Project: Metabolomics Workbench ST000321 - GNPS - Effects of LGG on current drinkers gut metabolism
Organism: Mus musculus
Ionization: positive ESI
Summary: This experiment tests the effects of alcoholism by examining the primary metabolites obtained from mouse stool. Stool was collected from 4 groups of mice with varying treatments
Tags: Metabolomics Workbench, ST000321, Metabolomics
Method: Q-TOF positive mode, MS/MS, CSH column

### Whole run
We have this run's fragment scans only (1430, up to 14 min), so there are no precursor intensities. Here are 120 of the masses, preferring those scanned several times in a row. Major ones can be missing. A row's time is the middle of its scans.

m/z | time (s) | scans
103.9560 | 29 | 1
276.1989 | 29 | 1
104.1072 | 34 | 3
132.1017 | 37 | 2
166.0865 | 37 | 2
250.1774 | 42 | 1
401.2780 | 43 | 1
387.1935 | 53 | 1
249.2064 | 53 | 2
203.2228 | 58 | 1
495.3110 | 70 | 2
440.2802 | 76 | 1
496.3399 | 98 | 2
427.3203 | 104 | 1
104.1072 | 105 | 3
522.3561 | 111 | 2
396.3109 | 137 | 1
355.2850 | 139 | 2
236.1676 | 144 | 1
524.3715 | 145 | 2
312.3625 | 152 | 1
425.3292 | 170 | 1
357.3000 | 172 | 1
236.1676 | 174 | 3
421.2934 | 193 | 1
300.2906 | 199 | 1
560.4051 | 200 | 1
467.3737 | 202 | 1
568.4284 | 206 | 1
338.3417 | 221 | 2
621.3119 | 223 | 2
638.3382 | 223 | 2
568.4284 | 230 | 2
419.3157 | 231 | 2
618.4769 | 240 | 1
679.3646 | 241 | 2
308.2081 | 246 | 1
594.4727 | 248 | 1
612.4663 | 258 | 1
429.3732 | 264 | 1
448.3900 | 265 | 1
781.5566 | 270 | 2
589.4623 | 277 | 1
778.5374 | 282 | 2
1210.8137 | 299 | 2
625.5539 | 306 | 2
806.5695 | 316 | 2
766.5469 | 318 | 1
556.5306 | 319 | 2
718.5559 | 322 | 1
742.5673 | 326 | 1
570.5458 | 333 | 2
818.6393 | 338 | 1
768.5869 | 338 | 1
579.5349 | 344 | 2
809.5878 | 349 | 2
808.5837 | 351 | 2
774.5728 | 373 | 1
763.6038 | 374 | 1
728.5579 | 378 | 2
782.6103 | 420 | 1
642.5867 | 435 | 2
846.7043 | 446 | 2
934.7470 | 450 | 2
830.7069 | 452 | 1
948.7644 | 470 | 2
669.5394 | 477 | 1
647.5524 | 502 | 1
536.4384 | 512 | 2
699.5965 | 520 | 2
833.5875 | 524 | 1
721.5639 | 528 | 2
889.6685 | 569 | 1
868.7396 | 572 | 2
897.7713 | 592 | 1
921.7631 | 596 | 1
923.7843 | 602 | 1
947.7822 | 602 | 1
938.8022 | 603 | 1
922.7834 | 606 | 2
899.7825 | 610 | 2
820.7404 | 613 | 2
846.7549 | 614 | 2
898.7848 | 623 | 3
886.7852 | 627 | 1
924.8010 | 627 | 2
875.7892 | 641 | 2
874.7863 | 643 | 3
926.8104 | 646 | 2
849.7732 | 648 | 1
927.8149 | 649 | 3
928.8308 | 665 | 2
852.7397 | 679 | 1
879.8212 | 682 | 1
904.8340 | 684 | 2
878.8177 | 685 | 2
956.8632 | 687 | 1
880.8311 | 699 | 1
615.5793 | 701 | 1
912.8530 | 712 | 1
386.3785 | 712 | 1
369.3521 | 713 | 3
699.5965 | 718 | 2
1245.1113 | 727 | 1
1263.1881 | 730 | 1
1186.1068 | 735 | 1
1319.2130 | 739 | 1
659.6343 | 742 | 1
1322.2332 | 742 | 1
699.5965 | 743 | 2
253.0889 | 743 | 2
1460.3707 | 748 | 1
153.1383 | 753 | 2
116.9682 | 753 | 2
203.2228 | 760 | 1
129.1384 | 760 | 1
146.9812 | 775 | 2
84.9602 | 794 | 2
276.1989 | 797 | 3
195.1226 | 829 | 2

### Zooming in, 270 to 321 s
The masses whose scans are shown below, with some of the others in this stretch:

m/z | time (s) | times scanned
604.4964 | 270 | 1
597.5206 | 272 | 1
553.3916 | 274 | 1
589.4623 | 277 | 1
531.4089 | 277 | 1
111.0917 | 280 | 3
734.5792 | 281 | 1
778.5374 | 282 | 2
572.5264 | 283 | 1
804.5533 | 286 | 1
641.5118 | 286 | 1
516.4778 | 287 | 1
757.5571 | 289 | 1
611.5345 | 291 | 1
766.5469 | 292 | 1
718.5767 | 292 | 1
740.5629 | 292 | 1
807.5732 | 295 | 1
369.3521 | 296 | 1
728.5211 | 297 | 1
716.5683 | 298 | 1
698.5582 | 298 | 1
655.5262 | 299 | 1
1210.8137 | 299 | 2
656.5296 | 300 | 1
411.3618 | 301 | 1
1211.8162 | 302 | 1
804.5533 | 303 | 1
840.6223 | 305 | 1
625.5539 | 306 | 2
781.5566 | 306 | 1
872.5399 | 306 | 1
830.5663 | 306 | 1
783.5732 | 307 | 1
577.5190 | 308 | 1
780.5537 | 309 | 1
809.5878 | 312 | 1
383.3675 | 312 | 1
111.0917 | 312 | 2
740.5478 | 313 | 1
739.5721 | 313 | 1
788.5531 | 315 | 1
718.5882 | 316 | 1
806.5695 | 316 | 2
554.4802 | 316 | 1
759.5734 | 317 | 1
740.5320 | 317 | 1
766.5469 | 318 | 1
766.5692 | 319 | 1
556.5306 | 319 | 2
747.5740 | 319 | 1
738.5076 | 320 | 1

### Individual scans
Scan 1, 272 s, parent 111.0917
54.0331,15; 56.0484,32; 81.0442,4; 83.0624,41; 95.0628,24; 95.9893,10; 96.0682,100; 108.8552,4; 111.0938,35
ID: Composition C6H11N2+; not identified further. (p = 1.00). Likely class: Azoles.
Assigned peaks: 54.0331 C3H4N+ loss of C3H7N; 56.0484 C3H6N+ loss of C3H5N; 81.0442 C4H5N2+ loss of C2H6

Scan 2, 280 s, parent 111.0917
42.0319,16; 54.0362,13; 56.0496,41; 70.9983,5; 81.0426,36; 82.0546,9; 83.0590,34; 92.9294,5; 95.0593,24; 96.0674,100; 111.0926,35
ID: Composition C6H11N2+; not identified further. (p = 1.00).
Assigned peaks: 56.0496 C3H6N+ loss of C3H5N; 95.0593 C5H7N2+ loss of CH4

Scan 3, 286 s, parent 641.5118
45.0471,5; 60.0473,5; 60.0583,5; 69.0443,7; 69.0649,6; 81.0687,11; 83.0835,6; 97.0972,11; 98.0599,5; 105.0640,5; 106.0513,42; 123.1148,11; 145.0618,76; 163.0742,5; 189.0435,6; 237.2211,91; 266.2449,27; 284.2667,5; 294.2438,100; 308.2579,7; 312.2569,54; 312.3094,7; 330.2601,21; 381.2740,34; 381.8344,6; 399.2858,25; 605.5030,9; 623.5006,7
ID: Best ion formula, uncertain: C36H69N2O7+. A better scan would help confirm this.

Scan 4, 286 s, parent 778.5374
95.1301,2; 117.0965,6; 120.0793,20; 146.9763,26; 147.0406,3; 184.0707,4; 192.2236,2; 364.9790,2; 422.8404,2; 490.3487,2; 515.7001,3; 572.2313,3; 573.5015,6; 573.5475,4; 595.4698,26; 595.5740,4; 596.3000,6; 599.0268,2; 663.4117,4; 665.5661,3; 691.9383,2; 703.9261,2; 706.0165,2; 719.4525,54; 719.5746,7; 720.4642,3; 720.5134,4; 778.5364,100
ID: Best ion formula, uncertain: C42H78NNaO8P+.

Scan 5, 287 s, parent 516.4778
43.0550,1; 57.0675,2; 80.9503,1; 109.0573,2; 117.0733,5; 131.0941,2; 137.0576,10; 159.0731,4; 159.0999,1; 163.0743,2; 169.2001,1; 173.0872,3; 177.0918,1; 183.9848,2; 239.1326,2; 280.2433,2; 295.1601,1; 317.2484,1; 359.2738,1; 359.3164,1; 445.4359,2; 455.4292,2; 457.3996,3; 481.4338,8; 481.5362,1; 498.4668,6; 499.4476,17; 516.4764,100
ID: Composition C34H62NO2+; not identified further.

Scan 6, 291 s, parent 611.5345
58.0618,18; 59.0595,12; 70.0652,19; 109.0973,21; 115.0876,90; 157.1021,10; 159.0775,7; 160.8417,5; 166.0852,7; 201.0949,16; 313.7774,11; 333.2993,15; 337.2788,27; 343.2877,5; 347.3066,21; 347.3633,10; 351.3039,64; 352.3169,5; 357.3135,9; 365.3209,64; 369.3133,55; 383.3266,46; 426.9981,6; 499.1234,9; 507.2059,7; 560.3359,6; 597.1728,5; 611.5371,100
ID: By mass alone: 70.0652 C4H8N+, 59.0595 C2H7N2+.

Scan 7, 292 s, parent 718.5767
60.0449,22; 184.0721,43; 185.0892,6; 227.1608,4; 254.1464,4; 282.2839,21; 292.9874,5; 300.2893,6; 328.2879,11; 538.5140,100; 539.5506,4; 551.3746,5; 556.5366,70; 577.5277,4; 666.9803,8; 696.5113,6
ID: Best ion formula, uncertain: C40H81NO7P+.

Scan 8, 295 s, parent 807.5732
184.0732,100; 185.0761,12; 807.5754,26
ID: A weak lead: PC 38:6, C46H80NO8P, [M+H]+. The selected precursor is its M+1 isotope peak. (p = 0.57)

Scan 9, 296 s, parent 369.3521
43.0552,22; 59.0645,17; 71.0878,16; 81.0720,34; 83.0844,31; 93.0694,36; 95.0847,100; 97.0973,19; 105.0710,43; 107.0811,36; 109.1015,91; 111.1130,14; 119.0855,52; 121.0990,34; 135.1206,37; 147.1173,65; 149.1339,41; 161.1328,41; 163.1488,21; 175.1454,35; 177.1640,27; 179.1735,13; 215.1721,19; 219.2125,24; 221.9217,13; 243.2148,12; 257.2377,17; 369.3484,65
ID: Composition C27H45+; not identified further.

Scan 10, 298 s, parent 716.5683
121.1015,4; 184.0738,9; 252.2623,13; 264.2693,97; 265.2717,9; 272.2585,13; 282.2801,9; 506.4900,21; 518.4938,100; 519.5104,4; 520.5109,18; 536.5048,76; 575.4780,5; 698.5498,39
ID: Composition C40H78NO9+; not identified further. A better scan would help confirm this.

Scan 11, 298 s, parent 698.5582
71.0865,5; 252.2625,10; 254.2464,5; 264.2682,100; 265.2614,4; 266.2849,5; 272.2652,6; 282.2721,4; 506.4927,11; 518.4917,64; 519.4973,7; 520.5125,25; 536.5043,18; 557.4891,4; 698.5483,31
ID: Fragments are those of a hexosylceramide. Mass fits HexCer 18:1;O2/16:1, C40H75NO8, as [M+H]+. Double-bond positions are not determined.
Assigned peaks: 254.2464 C16H32NO+; 264.2682 C18H34N+; 506.4927 C33H64NO2+ loss of C7H12O6; 518.4917 C34H64NO2+ loss of C6H12O6; 557.4891 C37H65O3+; 698.5483 C40H76NO8+ (precursor)

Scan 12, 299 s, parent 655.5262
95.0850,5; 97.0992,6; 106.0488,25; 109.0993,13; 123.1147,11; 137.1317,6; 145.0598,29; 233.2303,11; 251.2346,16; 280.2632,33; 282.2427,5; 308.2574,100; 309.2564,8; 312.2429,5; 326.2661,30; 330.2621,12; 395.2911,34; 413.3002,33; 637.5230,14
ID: C37H71N2O7+; most likely C37H70N2O7 as [M+H]+. No structure assigned. (p = 0.97). Likely class: Carboxylic acids and derivatives.
Assigned peaks: 95.0850 C7H11+; 106.0488 C3H8NO3+; 137.1317 C10H17+; 145.0598 C5H9N2O3+; 280.2632 C18H34NO+; 308.2574 C19H34NO2+; 309.2564 C23H33+; 330.2621 C18H36NO4+; 413.3002 C22H41N2O5+
Possible structures for C37H70N2O7 [M+H]+ (probability): CC(C)CCCCCCCCCCCC(=O)OC(CCCCCCCCCCCC(C)C)CC(=O)NCC(=O)NC(CO)C(=O)O, p=45%; NAGlySer 15:0/17:0, CCCCCCCCCCCCCCC(=O)OC(CCCCCCCC)CCCCCCCC(=O)NCC(=O)NC(CO)C(=O)O, p=7%; other, p=48%

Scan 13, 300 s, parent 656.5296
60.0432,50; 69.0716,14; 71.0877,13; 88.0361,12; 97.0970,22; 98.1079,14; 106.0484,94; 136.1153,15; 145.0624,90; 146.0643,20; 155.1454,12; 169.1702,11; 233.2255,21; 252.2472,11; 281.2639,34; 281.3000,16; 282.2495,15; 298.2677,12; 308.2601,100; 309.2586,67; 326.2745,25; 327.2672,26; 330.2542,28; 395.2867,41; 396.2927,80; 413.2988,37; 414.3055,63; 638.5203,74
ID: Composition C37H71N2O7+; not identified further. (p = 0.95) Likely class: Carboxylic acids and derivatives. The selected precursor is its M+1 isotope peak.

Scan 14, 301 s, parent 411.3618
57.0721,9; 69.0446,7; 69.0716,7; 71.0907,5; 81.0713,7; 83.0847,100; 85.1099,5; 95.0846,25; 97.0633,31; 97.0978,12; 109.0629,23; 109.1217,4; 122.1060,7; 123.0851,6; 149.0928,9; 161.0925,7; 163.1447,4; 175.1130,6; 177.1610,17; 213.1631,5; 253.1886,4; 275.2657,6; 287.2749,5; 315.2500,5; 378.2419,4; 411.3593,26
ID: By mass alone: 95.0846 C7H11+, 83.0847 C6H11+, 69.0446 C3H5N2+.

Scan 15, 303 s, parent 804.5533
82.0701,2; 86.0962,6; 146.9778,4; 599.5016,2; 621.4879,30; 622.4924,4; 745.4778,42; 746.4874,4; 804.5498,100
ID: Composition C44H80NNaO8P+; not identified further.

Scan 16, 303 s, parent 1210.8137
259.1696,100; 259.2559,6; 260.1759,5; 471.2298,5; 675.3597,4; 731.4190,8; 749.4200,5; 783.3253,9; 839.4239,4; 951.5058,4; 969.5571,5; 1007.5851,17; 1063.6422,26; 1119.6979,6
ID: Best ion formula, uncertain: C61H109N11NaO12+. (p = 0.59).
Assigned peaks: 839.4239 C39H60N8NaO11+; 969.5571 C47H78N8NaO12+
Possible structures for C61H109N11O12 [M+Na]+ (probability): Cyclosporin B, CC=CCC(C)C(O)C1C(=O)NC(C)C(=O)N(C)CC(=O)N(C)C(CC(C)C)C(=O)NC(C(C)C)C(=O)N(C)C(CC(C)C)C(=O)NC(C)C(=O)NC(C)C(=O)N(C)C(CC(C)C)C(=O)N(C)C(CC(C)C)C(=O)N(C)C(C(C)C)C(=O)N1C, p=5%; Cyclosporin E, CC=CCC(C)C(O)C1C(=O)NC(CC)C(=O)N(C)CC(=O)N(C)C(CC(C)C)C(=O)NC(C(C)C)C(=O)N(C)C(CC(C)C)C(=O)NC(C)C(=O)NC(C)C(=O)N(C)C(CC(C)C)C(=O)N(C)C(CC(C)C)C(=O)NC(C(C)C)C(=O)N1C, p=5%; other, p=90%

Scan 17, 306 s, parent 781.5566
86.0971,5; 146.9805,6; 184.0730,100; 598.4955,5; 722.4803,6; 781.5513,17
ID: Composition C42H80NNaO8P+; not identified further. The selected precursor is its M+1 isotope peak. (p = 0.94)

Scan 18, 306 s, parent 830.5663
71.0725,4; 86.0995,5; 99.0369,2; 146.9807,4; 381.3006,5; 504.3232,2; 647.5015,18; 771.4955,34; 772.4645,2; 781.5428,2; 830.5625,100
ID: Best ion formula, uncertain: C46H82NNaO8P+.

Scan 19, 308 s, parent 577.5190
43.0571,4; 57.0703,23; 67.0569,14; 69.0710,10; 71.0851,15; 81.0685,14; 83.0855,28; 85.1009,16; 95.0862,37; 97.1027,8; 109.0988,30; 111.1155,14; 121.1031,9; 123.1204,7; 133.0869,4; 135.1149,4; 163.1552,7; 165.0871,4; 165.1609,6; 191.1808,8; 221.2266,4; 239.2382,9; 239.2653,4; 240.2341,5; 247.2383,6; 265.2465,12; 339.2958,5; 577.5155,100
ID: Composition C37H69O4+; not identified further. A better scan would help confirm this.

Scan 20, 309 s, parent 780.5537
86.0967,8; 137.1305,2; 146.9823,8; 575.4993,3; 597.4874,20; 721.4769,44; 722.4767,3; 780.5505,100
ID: C42H80NNaO8P+; most likely C42H80NO8P as [M+Na]+. No structure assigned. (p = 0.94).
Assigned peaks: 86.0967 C5H12N+; 721.4769 C39H71NaO8P+ loss of C3H9N; 780.5505 C42H80NNaO8P+ (precursor)

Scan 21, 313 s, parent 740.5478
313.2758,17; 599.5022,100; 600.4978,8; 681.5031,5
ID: Level 4: C38H79NO10P+.
Assigned peaks: 313.2758 C22H35N+•; 681.5031 C36H74O9P+ loss of C2H5NO

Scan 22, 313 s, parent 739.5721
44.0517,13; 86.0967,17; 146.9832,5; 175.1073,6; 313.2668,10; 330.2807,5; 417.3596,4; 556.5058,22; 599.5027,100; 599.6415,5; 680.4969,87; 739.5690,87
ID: C40H81N2NaO6P+; most likely C40H81N2O6P as [M+Na]+. No structure assigned. (p = 0.76).
Assigned peaks: 86.0967 C5H12N+; 146.9832 C4H4O4P+; 175.1073 C7H15N2O3+; 680.4969 C37H72NNaO6P+ loss of C3H9N; 739.5690 C40H81N2NaO6P+ (precursor)

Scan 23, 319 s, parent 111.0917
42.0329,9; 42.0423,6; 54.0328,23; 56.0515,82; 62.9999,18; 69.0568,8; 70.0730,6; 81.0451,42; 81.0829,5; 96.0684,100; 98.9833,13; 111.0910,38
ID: Composition C6H11N2+; not identified further. (p = 1.00). Likely class: Azoles.
Assigned peaks: 42.0329 C2H4N+ loss of C4H7N; 54.0328 C3H4N+ loss of C3H7N; 81.0451 C4H5N2+ loss of C2H6; 111.0910 C6H11N2+ (precursor)

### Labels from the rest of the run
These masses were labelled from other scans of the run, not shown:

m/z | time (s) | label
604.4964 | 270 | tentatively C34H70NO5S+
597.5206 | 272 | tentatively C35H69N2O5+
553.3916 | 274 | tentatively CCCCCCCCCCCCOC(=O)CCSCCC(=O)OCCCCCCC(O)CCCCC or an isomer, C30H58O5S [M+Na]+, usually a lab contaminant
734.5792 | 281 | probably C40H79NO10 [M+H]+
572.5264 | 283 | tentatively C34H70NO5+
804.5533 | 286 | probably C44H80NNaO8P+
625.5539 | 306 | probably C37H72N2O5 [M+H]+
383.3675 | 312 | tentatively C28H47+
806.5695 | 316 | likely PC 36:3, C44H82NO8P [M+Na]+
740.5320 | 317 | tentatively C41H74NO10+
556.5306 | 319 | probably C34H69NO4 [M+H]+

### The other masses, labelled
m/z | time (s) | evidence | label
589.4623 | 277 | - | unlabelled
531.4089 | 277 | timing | probably [M+H]+ of the molecule that gives 553.3916 (tentatively CCCCCCCCCCCCOC(=O)CCSCCC(=O)OCCCCCCC(O)CCCCC or an isomer), usually a lab contaminant
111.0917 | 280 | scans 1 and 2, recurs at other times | C6H11N2+ (perhaps background, or a peak's tail)
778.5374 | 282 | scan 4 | tentatively C42H78NNaO8P+
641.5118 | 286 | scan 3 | tentatively C36H69N2O7+
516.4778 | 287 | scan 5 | probably C34H62NO2+
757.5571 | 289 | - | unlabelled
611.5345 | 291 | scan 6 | unlabelled
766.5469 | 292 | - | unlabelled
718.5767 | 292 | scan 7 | tentatively C40H81NO7P+
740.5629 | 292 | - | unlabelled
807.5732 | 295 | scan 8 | perhaps an isotope peak of C46H81NO8P+
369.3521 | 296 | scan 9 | probably C27H45+
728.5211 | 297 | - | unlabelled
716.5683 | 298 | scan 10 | probably C40H78NO9+
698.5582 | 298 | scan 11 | HexCer 18:1;O2/16:1, C40H75NO8 [M+H]+
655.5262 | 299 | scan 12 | probably C37H70N2O7 [M+H]+
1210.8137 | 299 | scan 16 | tentatively C61H109N11NaO12+
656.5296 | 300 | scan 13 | perhaps an isotope peak of C37H71N2O7+
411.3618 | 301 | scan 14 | unlabelled
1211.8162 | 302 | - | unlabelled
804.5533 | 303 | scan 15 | probably C44H80NNaO8P+
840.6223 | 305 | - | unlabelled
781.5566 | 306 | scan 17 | perhaps an isotope peak of C42H80NNaO8P+
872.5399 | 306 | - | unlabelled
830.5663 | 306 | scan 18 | tentatively C46H82NNaO8P+
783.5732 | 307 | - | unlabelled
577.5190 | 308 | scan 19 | probably C37H69O4+
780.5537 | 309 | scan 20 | probably C42H80NO8P [M+Na]+
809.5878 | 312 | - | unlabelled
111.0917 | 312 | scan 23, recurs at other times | C6H11N2+ (perhaps background, or a peak's tail)
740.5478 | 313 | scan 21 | C38H79NO10P+
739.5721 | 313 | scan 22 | probably C40H81N2O6P [M+Na]+
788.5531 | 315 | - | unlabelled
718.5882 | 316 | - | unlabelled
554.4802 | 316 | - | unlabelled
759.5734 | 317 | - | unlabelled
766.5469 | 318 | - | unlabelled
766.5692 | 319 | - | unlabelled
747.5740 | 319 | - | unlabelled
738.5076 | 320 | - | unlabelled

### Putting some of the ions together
- At 274 s, 2 masses probably come from one molecule, tentatively CCCCCCCCCCCCOC(=O)CCSCCC(=O)OCCCCCCC(O)CCCCC or an isomer (C30H58O5S), usually a lab contaminant: 553.3916 [M+Na]+ and 531.4089 [M+H]+.